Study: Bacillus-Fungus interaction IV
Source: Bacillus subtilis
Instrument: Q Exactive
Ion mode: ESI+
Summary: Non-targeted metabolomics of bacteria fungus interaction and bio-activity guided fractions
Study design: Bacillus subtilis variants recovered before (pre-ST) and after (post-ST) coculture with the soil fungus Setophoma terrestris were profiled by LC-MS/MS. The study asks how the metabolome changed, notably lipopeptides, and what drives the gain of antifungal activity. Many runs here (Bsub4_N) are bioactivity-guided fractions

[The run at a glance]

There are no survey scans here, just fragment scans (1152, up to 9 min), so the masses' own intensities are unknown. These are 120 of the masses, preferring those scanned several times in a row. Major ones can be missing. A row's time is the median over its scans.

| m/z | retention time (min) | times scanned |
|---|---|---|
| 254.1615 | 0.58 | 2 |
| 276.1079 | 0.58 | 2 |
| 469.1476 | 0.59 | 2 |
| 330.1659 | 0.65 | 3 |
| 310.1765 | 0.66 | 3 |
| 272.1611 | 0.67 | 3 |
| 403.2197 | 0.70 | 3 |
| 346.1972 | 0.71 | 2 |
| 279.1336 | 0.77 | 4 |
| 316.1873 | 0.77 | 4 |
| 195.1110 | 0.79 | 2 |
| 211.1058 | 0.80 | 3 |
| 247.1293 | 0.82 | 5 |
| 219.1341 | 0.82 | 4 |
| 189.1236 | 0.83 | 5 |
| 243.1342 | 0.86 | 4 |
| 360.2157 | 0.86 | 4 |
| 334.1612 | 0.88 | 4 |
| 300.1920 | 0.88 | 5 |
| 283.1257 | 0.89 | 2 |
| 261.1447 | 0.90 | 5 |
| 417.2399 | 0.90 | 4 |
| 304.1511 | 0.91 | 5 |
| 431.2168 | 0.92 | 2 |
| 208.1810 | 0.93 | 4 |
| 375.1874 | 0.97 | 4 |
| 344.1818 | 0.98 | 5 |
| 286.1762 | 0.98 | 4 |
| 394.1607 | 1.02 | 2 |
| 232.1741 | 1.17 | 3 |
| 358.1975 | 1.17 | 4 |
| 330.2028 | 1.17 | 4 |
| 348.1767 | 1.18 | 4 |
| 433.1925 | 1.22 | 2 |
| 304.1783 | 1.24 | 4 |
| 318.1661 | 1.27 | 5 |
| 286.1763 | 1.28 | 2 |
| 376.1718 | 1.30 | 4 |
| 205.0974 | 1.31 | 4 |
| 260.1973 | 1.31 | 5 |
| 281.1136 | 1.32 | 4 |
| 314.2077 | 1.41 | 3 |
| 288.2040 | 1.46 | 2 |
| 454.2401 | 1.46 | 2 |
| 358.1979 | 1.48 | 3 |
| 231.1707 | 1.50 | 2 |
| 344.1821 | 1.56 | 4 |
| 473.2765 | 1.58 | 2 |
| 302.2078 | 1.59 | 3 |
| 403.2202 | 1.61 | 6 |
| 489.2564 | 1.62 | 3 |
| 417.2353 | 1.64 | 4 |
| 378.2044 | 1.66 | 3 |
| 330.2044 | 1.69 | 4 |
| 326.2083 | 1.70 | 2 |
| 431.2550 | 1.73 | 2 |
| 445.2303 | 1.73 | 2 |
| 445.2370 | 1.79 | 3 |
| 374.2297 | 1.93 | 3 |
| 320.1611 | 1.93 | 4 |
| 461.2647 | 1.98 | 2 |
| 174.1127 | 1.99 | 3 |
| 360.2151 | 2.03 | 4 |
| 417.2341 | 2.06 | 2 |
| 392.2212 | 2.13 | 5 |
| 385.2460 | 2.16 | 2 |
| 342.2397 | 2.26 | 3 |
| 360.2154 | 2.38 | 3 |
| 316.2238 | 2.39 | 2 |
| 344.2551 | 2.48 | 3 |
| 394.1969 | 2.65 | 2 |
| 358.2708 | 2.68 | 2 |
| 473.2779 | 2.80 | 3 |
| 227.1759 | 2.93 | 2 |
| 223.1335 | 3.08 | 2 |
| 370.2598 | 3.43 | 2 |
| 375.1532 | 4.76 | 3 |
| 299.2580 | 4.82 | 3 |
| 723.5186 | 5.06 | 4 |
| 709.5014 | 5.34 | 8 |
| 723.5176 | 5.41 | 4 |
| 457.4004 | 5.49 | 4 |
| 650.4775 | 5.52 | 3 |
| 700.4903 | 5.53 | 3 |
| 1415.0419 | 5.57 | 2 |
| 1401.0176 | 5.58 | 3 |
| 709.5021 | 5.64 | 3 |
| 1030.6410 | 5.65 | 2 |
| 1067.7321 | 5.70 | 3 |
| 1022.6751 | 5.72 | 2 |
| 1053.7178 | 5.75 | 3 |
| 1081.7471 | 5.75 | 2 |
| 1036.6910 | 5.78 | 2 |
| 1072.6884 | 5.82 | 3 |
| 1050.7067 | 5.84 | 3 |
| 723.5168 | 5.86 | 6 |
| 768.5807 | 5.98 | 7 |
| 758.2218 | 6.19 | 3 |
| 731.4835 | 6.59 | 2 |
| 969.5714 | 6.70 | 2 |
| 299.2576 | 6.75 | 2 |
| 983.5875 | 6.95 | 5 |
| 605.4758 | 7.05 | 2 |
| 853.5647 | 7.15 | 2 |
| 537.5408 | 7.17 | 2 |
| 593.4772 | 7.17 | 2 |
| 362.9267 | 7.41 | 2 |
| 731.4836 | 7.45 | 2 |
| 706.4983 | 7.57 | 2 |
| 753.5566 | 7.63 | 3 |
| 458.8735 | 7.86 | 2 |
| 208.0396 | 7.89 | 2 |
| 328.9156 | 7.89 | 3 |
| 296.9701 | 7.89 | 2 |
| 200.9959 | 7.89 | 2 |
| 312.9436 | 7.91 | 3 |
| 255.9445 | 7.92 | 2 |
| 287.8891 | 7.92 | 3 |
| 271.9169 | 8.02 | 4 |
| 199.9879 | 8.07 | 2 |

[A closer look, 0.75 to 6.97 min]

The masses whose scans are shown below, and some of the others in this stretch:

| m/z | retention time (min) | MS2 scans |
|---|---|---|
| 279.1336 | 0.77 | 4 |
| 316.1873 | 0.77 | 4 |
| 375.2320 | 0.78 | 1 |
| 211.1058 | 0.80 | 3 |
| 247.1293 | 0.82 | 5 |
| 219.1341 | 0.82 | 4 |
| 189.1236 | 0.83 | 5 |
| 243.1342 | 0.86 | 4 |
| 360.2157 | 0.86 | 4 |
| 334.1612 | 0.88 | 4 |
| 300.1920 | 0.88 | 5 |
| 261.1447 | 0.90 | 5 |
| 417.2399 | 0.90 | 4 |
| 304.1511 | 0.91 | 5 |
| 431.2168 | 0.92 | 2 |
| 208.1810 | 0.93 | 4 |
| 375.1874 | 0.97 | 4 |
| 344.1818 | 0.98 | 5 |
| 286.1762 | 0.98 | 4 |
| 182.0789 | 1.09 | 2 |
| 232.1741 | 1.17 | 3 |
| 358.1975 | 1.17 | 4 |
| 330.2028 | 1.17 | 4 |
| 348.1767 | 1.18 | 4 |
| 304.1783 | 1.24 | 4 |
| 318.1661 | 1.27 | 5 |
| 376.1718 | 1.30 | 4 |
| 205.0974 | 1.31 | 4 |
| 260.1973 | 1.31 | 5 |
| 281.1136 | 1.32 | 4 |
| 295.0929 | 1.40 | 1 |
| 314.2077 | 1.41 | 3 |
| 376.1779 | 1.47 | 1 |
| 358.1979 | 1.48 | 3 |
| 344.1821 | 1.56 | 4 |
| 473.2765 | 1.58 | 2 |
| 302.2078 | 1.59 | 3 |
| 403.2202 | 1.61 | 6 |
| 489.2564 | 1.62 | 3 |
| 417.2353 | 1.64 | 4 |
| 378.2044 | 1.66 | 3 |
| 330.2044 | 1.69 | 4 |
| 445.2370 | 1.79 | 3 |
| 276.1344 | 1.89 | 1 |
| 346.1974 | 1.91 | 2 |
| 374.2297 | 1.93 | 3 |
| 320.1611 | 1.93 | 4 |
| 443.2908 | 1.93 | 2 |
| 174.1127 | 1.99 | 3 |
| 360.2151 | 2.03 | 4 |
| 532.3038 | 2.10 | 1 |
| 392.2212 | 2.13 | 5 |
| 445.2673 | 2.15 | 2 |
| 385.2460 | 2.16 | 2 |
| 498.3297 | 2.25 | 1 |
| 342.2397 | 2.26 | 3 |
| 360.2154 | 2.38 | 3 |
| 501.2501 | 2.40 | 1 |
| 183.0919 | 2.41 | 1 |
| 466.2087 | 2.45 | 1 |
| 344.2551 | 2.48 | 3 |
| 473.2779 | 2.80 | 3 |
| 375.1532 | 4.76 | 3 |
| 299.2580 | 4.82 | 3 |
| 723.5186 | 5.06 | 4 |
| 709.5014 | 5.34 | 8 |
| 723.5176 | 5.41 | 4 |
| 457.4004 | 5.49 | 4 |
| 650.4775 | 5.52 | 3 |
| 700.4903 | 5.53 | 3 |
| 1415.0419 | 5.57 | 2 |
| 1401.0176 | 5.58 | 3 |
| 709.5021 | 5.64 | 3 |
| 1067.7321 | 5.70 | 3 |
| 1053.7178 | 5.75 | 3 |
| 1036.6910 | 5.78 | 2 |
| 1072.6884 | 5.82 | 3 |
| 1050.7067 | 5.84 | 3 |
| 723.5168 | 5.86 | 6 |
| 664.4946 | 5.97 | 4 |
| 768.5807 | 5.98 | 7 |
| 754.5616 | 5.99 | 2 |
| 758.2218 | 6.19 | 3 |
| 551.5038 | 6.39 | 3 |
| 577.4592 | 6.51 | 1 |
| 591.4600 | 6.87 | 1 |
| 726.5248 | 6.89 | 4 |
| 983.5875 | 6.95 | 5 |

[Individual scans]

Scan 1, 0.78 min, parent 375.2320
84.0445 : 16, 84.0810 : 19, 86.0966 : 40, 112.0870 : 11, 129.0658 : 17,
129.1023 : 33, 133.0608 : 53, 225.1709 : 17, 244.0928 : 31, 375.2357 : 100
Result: By mass alone: 129.1023 C6H13N2O+, 129.0658 C5H9N2O2+, 112.0870 C5H10N3+, 86.0966 C5H12N+, 84.0810 C5H10N+, 84.0445 C4H6NO+. Possible markers: 86.0966 (leucine or isoleucine immonium), 84.0810 (lysine or pipecolate immonium), 84.0445 (glutamate or glutamine fragment). Formula candidates: C18H35N2O4S+, score 0.45. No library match.

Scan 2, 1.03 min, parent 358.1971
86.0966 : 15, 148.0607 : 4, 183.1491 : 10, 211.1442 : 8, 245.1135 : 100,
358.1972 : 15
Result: Tentatively Ile-Pro-Glu, CCC(C)C(N)C(=O)N1CCCC1C(=O)NC(CCC(=O)O)C(=O)O or a related isomer (C16H27N3O6, [M+H]+).
Candidates for C16H27N3O6 [M+H]+, with the chance of each:
23% Ile-Pro-Glu, CCC(C)C(N)C(=O)N1CCCC1C(=O)NC(CCC(=O)O)C(=O)O
17% Leu-Pro-Glu, CC(C)CC(N)C(=O)N1CCCC1C(=O)NC(CCC(=O)O)C(=O)O
60% not listed
Peak formulas, by exact mass:
m/z 358.1972 precursor
m/z 245.1135 C10H17N2O5+
m/z 211.1442 C11H19N2O2+
m/z 183.1491 C10H19N2O+
m/z 148.0607 C5H10NO4+
m/z 86.0966 C5H12N+

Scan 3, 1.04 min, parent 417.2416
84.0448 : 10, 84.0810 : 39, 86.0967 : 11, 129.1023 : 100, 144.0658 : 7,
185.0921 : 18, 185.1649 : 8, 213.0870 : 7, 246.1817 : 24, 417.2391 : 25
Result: By mass alone: 144.0658 C6H10NO3+, 129.1023 C6H13N2O+, 86.0967 C5H12N+, 84.0810 C5H10N+, 84.0448 C4H6NO+. Possible markers: 84.0810 (lysine or pipecolate immonium). Formula candidates: C20H37N2O5S+, score 0.09. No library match.

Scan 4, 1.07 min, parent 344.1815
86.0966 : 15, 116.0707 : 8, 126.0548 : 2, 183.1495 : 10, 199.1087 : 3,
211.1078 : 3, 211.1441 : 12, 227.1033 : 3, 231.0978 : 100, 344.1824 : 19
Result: Tentatively Ile-Pro-Asp, CCC(C)C(N)C(=O)N1CCCC1C(=O)NC(CC(=O)O)C(=O)O or a related isomer (C15H25N3O6, [M+H]+).
Candidates for C15H25N3O6 [M+H]+, with the chance of each:
16% Ile-Pro-Asp, CCC(C)C(N)C(=O)N1CCCC1C(=O)NC(CC(=O)O)C(=O)O
14% Leu-Pro-Asp, CC(C)CC(N)C(=O)N1CCCC1C(=O)NC(CC(=O)O)C(=O)O
70% not listed
Peak formulas, by exact mass:
m/z 344.1824 precursor
m/z 231.0978 C9H15N2O5+
m/z 211.1441 C11H19N2O2+
m/z 183.1495 C10H19N2O+
m/z 116.0707 C5H10NO2+
m/z 86.0966 C5H12N+

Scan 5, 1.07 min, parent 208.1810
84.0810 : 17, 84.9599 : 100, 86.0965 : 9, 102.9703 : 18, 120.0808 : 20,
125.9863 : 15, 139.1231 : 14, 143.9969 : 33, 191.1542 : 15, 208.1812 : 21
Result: Precursor loses NH3 to 191.1542. By mass alone: 139.1231 C8H15N2+, 120.0808 C8H10N+, 86.0965 C5H12N+, 84.0810 C5H10N+. Possible markers: 120.0808 (phenylalanine immonium), 84.0810 (lysine or pipecolate immonium). No formula scored well. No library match.

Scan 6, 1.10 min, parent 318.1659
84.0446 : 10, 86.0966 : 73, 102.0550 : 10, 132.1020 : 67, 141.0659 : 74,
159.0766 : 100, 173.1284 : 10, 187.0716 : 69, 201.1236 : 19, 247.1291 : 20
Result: Tentatively Gly-Glu-Leu, CC(C)CC(NC(=O)C(CCC(=O)O)NC(=O)CN)C(=O)O or a related isomer (C13H23N3O6, [M+H]+).
Candidates for C13H23N3O6 [M+H]+, with the chance of each:
33% Gly-Glu-Leu, CC(C)CC(NC(=O)C(CCC(=O)O)NC(=O)CN)C(=O)O
9% Gly-Glu-Ile, CCC(C)C(NC(=O)C(CCC(=O)O)NC(=O)CN)C(=O)O
58% not listed
Peak formulas, by exact mass:
m/z 247.1291 C10H19N2O5+ loss of C3H5NO
m/z 201.1236 C9H17N2O3+
m/z 187.0716 C7H11N2O4+
m/z 173.1284 C8H17N2O2+
m/z 159.0766 C6H11N2O3+
m/z 141.0659 C6H9N2O2+
m/z 132.1020 C6H14NO2+
m/z 102.0550 C4H8NO2+
m/z 86.0966 C5H12N+
m/z 84.0446 C4H6NO+

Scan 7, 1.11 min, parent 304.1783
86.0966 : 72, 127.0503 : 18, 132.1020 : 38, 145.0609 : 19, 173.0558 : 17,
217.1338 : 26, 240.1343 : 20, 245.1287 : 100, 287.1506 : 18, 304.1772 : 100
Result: [M+H]+ of C15H21N5O2; probably N=C(N)NCCCC1NC(=O)C(Cc2ccccc2)NC1=O or a near isomer.
Peak formulas, by exact mass:
m/z 304.1772 precursor
m/z 287.1506 C15H19N4O2+ loss of NH3
m/z 245.1287 C14H17N2O2+ loss of CH5N3
m/z 217.1338 C13H17N2O+ loss of C2H5N3O
m/z 132.1020 C6H14NO2+
m/z 127.0503 C5H7N2O2+
m/z 86.0966 C5H12N+

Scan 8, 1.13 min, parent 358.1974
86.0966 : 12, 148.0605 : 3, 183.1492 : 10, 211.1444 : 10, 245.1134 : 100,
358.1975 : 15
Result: Tentatively Ile-Pro-Glu, CCC(C)C(N)C(=O)N1CCCC1C(=O)NC(CCC(=O)O)C(=O)O or a related isomer (C16H27N3O6, [M+H]+).
Candidates for C16H27N3O6 [M+H]+, with the chance of each:
23% Ile-Pro-Glu, CCC(C)C(N)C(=O)N1CCCC1C(=O)NC(CCC(=O)O)C(=O)O
17% Leu-Pro-Glu, CC(C)CC(N)C(=O)N1CCCC1C(=O)NC(CCC(=O)O)C(=O)O
60% not listed
Peak formulas, by exact mass:
m/z 358.1975 precursor
m/z 245.1134 C10H17N2O5+
m/z 211.1444 C11H19N2O2+
m/z 183.1492 C10H19N2O+
m/z 86.0966 C5H12N+

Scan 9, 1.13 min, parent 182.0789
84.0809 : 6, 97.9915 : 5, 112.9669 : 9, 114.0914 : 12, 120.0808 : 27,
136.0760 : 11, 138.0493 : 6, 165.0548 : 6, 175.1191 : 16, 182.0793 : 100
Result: Ion formula probably C7H13NNaO3+. A better scan would help confirm this.

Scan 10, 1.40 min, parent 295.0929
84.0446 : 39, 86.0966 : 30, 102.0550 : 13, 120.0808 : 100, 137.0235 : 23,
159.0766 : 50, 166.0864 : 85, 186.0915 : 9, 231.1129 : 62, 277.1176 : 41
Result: Ion C13H15N2O6+, likely [M+H]+ of C13H14N2O6; structure open. A better scan would help confirm this.
Peak formulas, by exact mass:
m/z 186.0915 C12H12NO+
m/z 166.0864 C9H12NO2+
m/z 159.0766 C6H11N2O3+
m/z 137.0235 C7H5O3+
m/z 120.0808 C8H10N+
m/z 102.0550 C4H8NO2+
m/z 84.0446 C4H6NO+

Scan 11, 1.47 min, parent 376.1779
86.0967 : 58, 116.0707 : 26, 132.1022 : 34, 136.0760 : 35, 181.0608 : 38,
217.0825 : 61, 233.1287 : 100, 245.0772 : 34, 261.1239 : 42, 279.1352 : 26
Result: By mass alone: 136.0760 C8H10NO+, 132.1022 C6H14NO2+, 116.0707 C5H10NO2+, 86.0967 C5H12N+. Possible markers: 136.0760 (tyrosine immonium), 86.0967 (leucine or isoleucine immonium). No formula scored well. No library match.

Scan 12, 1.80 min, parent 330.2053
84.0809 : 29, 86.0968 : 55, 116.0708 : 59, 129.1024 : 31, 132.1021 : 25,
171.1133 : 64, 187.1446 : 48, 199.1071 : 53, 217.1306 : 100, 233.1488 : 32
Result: By mass alone: 132.1021 C6H14NO2+, 129.1024 C6H13N2O+, 116.0708 C5H10NO2+, 86.0968 C5H12N+, 84.0809 C5H10N+. Possible markers: 86.0968 (leucine or isoleucine immonium), 84.0809 (lysine or pipecolate immonium). No formula scored well. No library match.

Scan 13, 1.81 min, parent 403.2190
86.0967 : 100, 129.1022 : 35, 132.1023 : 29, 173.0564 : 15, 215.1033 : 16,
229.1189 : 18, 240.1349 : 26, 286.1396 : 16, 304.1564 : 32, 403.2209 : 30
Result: Ion formula probably C17H31N4O7+.
Peak formulas, by exact mass:
m/z 403.2209 precursor
m/z 286.1396 C12H20N3O5+
m/z 240.1349 C11H18N3O3+
m/z 229.1189 C10H17N2O4+
m/z 215.1033 C9H15N2O4+
m/z 173.0564 C6H9N2O4+
m/z 132.1023 C6H14NO2+
m/z 129.1022 C6H13N2O+
m/z 86.0967 C5H12N+

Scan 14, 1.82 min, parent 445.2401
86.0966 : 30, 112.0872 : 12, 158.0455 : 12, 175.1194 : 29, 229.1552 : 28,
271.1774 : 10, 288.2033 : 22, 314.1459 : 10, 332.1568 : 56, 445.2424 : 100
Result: Ion formula probably C18H33N6O7+. The call may need more than this one scan.
Peak formulas, by exact mass:
m/z 445.2424 precursor
m/z 332.1568 C12H22N5O6+
m/z 314.1459 C12H20N5O5+
m/z 288.2033 C12H26N5O3+
m/z 271.1774 C12H23N4O3+
m/z 229.1552 C11H21N2O3+
m/z 175.1194 C6H15N4O2+
m/z 112.0872 C5H10N3+
m/z 86.0966 C5H12N+

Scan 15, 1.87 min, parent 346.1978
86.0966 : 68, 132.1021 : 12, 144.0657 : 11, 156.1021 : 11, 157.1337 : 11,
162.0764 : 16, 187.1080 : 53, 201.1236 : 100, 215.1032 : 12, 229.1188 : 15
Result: Tentatively Asp-Leu-Val, CC(C)CC(NC(=O)C(N)CC(=O)O)C(=O)NC(C(=O)O)C(C)C or a related isomer (C15H27N3O6, [M+H]+).
Candidates for C15H27N3O6 [M+H]+, with the chance of each:
8% Asp-Leu-Val, CC(C)CC(NC(=O)C(N)CC(=O)O)C(=O)NC(C(=O)O)C(C)C
7% Asp-Ile-Val, CCC(C)C(NC(=O)C(N)CC(=O)O)C(=O)NC(C(=O)O)C(C)C
85% not listed
Peak formulas, by exact mass:
m/z 229.1188 C10H17N2O4+
m/z 215.1032 C9H15N2O4+
m/z 201.1236 C9H17N2O3+
m/z 187.1080 C8H15N2O3+
m/z 162.0764 C6H12NO4+
m/z 157.1337 C8H17N2O+
m/z 156.1021 C8H14NO2+
m/z 144.0657 C6H10NO3+
m/z 132.1021 C6H14NO2+
m/z 86.0966 C5H12N+

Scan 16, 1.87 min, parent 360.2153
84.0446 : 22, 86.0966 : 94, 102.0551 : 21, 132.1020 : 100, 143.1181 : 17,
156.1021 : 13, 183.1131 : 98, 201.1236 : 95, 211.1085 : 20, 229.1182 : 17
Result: Tentatively Glu-Val-Leu, CC(C)CC(NC(=O)C(NC(=O)C(N)CCC(=O)O)C(C)C)C(=O)O or a related isomer (C16H29N3O6, [M+H]+).
Candidates for C16H29N3O6 [M+H]+, with the chance of each:
36% Glu-Val-Leu, CC(C)CC(NC(=O)C(NC(=O)C(N)CCC(=O)O)C(C)C)C(=O)O
5% Glu-Val-Ile, CCC(C)C(NC(=O)C(NC(=O)C(N)CCC(=O)O)C(C)C)C(=O)O
59% not listed
Peak formulas, by exact mass:
m/z 229.1182 C10H17N2O4+
m/z 211.1085 C10H15N2O3+
m/z 201.1236 C9H17N2O3+
m/z 183.1131 C9H15N2O2+
m/z 156.1021 C8H14NO2+
m/z 143.1181 C7H15N2O+
m/z 132.1020 C6H14NO2+
m/z 102.0551 C4H8NO2+
m/z 86.0966 C5H12N+
m/z 84.0446 C4H6NO+

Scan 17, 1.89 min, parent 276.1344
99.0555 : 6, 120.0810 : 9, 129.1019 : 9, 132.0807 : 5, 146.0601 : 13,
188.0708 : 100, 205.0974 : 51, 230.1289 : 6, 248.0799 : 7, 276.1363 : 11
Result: [M+H]+ of C14H17N3O3; probably Alanyl-tryptophan, CC(N)C(=O)NC(Cc1c[nH]c2ccccc12)C(=O)O or a near isomer. Class: Carboxylic acids and derivatives.
Peak formulas, by exact mass:
m/z 276.1363 precursor
m/z 230.1289 C13H16N3O+ loss of CH2O2
m/z 205.0974 C11H13N2O2+ loss of C3H5NO
m/z 188.0708 C11H10NO2+ loss of C3H8N2O
m/z 146.0601 C9H8NO+
m/z 132.0807 C9H10N+
m/z 129.1019 C6H13N2O+
m/z 120.0810 C8H10N+
m/z 99.0555 C4H7N2O+

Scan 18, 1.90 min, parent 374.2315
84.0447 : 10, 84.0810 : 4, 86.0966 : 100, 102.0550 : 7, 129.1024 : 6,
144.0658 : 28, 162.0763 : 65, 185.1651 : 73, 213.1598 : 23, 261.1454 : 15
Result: By mass alone: 162.0763 C6H12NO4+, 144.0658 C6H10NO3+, 129.1024 C6H13N2O+, 102.0550 C4H8NO2+, 86.0966 C5H12N+, 84.0447 C4H6NO+. Possible markers: 86.0966 (leucine or isoleucine immonium). No formula scored well. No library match.

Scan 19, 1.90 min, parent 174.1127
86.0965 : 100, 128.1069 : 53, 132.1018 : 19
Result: Tentatively N-acetyl-l-leucine, CC(=O)NC(CC(C)C)C(=O)O or a related isomer (C8H15NO3, [M+H]+).
Peak formulas, by exact mass:
m/z 132.1018 C6H14NO2+ loss of C2H2O
m/z 128.1069 C7H14NO+ loss of CH2O2
m/z 86.0965 C5H12N+ loss of C3H4O3

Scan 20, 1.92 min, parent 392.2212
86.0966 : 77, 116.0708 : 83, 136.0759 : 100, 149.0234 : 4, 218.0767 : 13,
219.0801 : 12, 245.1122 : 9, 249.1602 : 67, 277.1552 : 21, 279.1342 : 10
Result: By mass alone: 136.0759 C8H10NO+, 116.0708 C5H10NO2+, 86.0966 C5H12N+. Possible markers: 136.0759 (tyrosine immonium), 86.0966 (leucine or isoleucine immonium). Formula candidates: C17H34N3O5S+, score 0.23. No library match.

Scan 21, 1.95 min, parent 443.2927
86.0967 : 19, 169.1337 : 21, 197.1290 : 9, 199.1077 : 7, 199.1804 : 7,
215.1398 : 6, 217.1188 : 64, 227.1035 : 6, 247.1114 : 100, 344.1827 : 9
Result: By mass alone: 169.1337 C9H17N2O+, 86.0967 C5H12N+. Possible markers: 86.0967 (leucine or isoleucine immonium). No formula scored well. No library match.

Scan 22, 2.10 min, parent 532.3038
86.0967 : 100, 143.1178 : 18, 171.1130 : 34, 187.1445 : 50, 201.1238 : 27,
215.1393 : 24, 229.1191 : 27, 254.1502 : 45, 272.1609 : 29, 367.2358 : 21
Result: By mass alone: 171.1130 C8H15N2O2+, 143.1178 C7H15N2O+, 86.0967 C5H12N+. Possible markers: 86.0967 (leucine or isoleucine immonium). No formula scored well. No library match.

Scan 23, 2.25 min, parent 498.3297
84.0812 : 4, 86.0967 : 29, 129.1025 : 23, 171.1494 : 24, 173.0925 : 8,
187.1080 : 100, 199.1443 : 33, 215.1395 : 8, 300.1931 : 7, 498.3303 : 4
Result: By mass alone: 173.0925 C7H13N2O3+, 171.1494 C9H19N2O+, 129.1025 C6H13N2O+, 86.0967 C5H12N+. Possible markers: 86.0967 (leucine or isoleucine immonium). No formula scored well. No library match.

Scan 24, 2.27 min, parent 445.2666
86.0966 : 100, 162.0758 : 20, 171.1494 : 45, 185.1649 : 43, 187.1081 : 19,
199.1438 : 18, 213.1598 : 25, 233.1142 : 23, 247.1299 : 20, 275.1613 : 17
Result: Ion formula probably C20H37N4O7+.
Candidates for C20H36N4O7 [M+H]+, with the chance of each:
13% CCC(C)C(NC(=O)C(NC(=O)C(N)C(C)C)C(C)C)C(=O)NC(CC(=O)O)C(=O)O
87% not listed
Peak formulas, by exact mass:
m/z 275.1613 C12H23N2O5+
m/z 247.1299 C10H19N2O5+
m/z 233.1142 C9H17N2O5+
m/z 213.1598 C11H21N2O2+
m/z 199.1438 C10H19N2O2+
m/z 187.1081 C8H15N2O3+
m/z 185.1649 C10H21N2O+
m/z 171.1494 C9H19N2O+
m/z 162.0758 C6H12NO4+
m/z 86.0966 C5H12N+

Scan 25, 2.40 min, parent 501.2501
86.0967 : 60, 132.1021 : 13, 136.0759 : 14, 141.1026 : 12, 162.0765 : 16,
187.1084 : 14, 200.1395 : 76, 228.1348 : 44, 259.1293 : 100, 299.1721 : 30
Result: By mass alone: 162.0765 C6H12NO4+, 141.1026 C7H13N2O+, 136.0759 C8H10NO+, 132.1021 C6H14NO2+, 86.0967 C5H12N+. Possible markers: 86.0967 (leucine or isoleucine immonium). No formula scored well. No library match.

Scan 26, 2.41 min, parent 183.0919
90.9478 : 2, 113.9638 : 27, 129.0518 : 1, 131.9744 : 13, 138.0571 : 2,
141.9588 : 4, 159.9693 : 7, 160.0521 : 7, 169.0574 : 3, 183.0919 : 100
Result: Ion formula probably C12H11N2+. This ion alone may not settle the call.

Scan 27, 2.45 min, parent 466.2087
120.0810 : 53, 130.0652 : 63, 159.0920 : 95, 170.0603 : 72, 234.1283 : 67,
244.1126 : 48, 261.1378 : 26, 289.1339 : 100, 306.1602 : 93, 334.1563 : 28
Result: [M+H]+ of C24H27N5O5; probably NC(=O)CC(NC(=O)C(Cc1ccccc1)NC(=O)C(N)Cc1c[nH]c2ccccc12)C(=O)O or a near isomer.
Peak formulas, by exact mass:
m/z 334.1563 C20H20N3O2+
m/z 306.1602 C19H20N3O+
m/z 289.1339 C19H17N2O+
m/z 244.1126 C18H14N+
m/z 234.1283 C17H16N+
m/z 170.0603 C11H8NO+
m/z 159.0920 C10H11N2+
m/z 130.0652 C9H8N+
m/z 120.0810 C8H10N+

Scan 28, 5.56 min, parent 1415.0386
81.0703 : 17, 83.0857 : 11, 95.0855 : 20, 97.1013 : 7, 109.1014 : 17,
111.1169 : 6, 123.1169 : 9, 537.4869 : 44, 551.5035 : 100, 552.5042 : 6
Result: By mass alone: 123.1169 C9H15+, 111.1169 C8H15+, 109.1014 C8H13+, 97.1013 C7H13+, 95.0855 C7H11+, 83.0857 C6H11+, 81.0703 C6H9+. No formula scored well. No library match.

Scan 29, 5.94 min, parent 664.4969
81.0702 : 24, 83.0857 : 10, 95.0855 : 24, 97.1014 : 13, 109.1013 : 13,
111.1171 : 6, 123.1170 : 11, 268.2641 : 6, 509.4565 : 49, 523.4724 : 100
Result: Ion formula probably C33H71NNaO10+. This ion alone may not settle the call.
Peak formulas, by exact mass:
m/z 268.2641 C17H34NO+
m/z 123.1170 C9H15+
m/z 111.1171 C8H15+
m/z 109.1013 C8H13+
m/z 97.1014 C7H13+
m/z 95.0855 C7H11+
m/z 83.0857 C6H11+
m/z 81.0702 C6H9+

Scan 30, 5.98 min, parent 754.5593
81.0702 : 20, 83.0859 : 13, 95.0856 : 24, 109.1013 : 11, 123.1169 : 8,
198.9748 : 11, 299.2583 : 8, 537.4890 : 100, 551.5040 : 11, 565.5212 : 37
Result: [M+NH4]+ of PG 33:0, C39H77O10P (rule-based lipid annotation).
Peak formulas, by exact mass:
m/z 565.5212 C36H69O4+
m/z 551.5040 C35H67O4+
m/z 537.4890 C34H65O4+
m/z 299.2583 C18H35O3+
m/z 123.1169 C9H15+
m/z 109.1013 C8H13+
m/z 95.0856 C7H11+
m/z 83.0859 C6H11+
m/z 81.0702 C6H9+

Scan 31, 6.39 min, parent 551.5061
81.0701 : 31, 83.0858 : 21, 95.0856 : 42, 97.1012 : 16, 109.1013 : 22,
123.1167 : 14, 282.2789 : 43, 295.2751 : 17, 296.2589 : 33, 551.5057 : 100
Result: Ion formula probably C35H67O4+.
Peak formulas, by exact mass:
m/z 551.5057 precursor
m/z 123.1167 C9H15+
m/z 109.1013 C8H13+
m/z 97.1012 C7H13+
m/z 95.0856 C7H11+
m/z 83.0858 C6H11+
m/z 81.0701 C6H9+

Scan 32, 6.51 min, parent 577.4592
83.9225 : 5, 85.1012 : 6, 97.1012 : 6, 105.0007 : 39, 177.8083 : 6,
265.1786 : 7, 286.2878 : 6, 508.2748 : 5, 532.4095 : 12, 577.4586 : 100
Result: By mass alone: 97.1012 C7H13+, 85.1012 C6H13+. No formula scored well. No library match.

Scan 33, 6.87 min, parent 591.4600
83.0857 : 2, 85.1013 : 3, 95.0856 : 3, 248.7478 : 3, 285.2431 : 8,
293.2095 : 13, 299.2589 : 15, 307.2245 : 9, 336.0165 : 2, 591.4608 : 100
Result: By mass alone: 95.0856 C7H11+, 85.1013 C6H13+, 83.0857 C6H11+. Formula candidates: C34H64NaO6+, score 0.16. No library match.

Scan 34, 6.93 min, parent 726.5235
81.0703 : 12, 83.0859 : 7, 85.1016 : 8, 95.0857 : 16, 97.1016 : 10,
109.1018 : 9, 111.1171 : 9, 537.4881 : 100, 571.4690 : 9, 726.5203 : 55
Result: By mass alone: 111.1171 C8H15+, 109.1018 C8H13+, 97.1016 C7H13+, 95.0857 C7H11+, 85.1016 C6H13+, 83.0859 C6H11+, 81.0703 C6H9+. No formula scored well. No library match.

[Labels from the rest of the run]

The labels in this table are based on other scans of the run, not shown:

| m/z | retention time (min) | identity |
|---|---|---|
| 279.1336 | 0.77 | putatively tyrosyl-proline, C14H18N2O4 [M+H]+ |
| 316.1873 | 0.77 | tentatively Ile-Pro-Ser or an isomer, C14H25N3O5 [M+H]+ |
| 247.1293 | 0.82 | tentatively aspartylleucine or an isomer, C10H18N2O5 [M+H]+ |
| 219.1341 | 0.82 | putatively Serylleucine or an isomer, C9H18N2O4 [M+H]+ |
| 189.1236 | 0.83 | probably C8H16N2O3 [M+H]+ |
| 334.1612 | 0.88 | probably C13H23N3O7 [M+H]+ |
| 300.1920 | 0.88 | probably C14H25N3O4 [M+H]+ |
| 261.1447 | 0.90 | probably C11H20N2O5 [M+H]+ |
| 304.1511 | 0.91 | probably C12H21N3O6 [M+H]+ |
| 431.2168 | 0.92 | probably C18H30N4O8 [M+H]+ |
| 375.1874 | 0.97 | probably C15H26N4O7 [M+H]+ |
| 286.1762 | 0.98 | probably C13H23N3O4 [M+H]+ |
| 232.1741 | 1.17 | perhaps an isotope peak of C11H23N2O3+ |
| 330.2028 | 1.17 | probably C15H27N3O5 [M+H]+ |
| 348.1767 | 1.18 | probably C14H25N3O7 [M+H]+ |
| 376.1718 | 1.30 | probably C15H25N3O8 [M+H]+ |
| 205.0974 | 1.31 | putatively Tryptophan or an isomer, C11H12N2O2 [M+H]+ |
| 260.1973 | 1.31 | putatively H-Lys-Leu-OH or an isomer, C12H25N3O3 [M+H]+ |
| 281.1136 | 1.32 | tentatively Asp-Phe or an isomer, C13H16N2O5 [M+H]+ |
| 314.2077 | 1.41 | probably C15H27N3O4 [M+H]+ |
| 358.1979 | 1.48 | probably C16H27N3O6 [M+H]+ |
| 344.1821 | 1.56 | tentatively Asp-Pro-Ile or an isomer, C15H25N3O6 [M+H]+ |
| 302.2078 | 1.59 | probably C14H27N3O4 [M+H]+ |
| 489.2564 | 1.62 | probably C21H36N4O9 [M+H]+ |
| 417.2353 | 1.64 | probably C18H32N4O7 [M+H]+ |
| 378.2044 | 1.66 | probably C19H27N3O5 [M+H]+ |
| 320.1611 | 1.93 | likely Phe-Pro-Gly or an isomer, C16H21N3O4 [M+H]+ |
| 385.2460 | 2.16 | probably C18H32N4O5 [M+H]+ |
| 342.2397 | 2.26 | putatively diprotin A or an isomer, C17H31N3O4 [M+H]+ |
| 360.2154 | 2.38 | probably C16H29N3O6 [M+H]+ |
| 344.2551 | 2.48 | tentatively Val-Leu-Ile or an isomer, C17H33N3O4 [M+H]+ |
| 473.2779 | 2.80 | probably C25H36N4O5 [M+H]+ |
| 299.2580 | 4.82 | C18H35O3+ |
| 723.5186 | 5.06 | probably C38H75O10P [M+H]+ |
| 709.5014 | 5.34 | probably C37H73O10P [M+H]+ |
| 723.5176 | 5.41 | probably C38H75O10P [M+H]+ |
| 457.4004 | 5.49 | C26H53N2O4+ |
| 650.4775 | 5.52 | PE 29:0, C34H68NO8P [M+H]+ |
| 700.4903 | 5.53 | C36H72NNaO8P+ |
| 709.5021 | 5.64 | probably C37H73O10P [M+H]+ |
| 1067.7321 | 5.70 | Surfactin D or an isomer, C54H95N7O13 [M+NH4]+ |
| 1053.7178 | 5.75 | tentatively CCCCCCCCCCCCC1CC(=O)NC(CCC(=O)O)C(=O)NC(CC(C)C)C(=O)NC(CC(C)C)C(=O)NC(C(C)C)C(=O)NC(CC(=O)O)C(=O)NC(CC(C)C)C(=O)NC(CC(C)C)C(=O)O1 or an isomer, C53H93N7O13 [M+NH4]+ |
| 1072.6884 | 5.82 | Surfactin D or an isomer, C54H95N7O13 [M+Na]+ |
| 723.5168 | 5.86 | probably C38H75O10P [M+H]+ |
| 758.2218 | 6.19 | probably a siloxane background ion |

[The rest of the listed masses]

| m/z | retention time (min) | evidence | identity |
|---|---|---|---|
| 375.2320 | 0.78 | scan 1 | unknown |
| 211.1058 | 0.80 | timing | probably [M+Na]+ of the molecule that gives 189.1236 (C8H16N2O3) |
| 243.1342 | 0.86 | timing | probably [M+H-H2O]+ of the molecule that gives 261.1447 (C11H20N2O5) |
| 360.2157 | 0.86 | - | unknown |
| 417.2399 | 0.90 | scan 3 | unknown |
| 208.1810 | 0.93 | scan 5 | unknown |
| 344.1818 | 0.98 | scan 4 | tentatively Ile-Pro-Asp or an isomer, C15H25N3O6 [M+H]+ |
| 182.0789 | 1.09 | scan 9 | tentatively C7H13NNaO3+ |
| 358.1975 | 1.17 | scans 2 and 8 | tentatively Ile-Pro-Glu or an isomer, C16H27N3O6 [M+H]+ |
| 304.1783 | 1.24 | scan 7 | likely N=C(N)NCCCC1NC(=O)C(Cc2ccccc2)NC1=O or an isomer, C15H21N5O2 [M+H]+ |
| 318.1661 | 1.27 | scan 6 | tentatively Gly-Glu-Leu or an isomer, C13H23N3O6 [M+H]+ |
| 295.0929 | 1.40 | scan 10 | probably C13H14N2O6 [M+H]+ |
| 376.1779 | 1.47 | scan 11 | unknown |
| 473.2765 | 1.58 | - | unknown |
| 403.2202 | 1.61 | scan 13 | tentatively C17H31N4O7+ |
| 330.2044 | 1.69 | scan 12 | unknown |
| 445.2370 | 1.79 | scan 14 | tentatively C18H33N6O7+ |
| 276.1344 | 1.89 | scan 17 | likely Alanyl-tryptophan or an isomer, C14H17N3O3 [M+H]+ |
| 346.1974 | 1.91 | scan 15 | tentatively Asp-Leu-Val or an isomer, C15H27N3O6 [M+H]+ |
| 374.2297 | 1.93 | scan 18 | unknown |
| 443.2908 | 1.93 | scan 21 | unknown |
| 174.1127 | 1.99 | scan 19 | tentatively N-acetyl-l-leucine or an isomer, C8H15NO3 [M+H]+ |
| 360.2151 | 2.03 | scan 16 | tentatively Glu-Val-Leu or an isomer, C16H29N3O6 [M+H]+ |
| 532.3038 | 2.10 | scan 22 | unknown |
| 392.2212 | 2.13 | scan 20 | unknown |
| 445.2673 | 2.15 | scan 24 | tentatively C20H37N4O7+ |
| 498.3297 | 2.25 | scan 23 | unknown |
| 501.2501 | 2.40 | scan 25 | unknown |
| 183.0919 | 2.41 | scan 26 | tentatively C12H11N2+ |
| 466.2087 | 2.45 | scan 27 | likely NC(=O)CC(NC(=O)C(Cc1ccccc1)NC(=O)C(N)Cc1c[nH]c2ccccc12)C(=O)O or an isomer, C24H27N5O5 [M+H]+ |
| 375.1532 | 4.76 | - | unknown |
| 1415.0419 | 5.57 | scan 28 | unknown |
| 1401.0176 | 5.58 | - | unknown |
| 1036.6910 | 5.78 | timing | probably [M+H]+ of the molecule that gives 1053.7178 (C53H93N7O13) |
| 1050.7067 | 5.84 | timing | probably [M+H]+ of the molecule that gives 1072.6884 (Surfactin D or an isomer) |
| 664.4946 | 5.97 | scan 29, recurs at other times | tentatively C33H71NNaO10+ (perhaps background, or a peak's tail) |
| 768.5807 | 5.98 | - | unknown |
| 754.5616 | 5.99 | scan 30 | PG 33:0 or its isomer BMP, C39H77O10P [M+NH4]+ |
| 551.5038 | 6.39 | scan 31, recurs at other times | tentatively C35H67O4+ (perhaps background, or a peak's tail) |
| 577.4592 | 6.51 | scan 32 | unknown |
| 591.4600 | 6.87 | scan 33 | unknown |
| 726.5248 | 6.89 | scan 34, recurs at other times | unknown (perhaps background, or a peak's tail) |
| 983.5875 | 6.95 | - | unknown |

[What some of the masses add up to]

- At 0.83 min, 2 masses probably come from one molecule, C8H16N2O3: 189.1236 [M+H]+ and 211.1058 [M+Na]+.
- At 0.90 min, 2 masses probably come from one molecule, C11H20N2O5: 261.1447 [M+H]+ and 243.1342 [M+H-H2O]+.
- At 5.75 min, 2 masses probably come from one molecule, tentatively CCCCCCCCCCCCC1CC(=O)NC(CCC(=O)O)C(=O)NC(CC(C)C)C(=O)NC(CC(C)C)C(=O)NC(C(C)C)C(=O)NC(CC(=O)O)C(=O)NC(CC(C)C)C(=O)NC(CC(C)C)C(=O)O1 or an isomer (C53H93N7O13): 1053.7178 [M+NH4]+ and 1036.6910 [M+H]+.
- At 5.82 min, 2 masses probably come from one molecule, Surfactin D or an isomer (C54H95N7O13): 1072.6884 [M+Na]+ and 1050.7067 [M+H]+.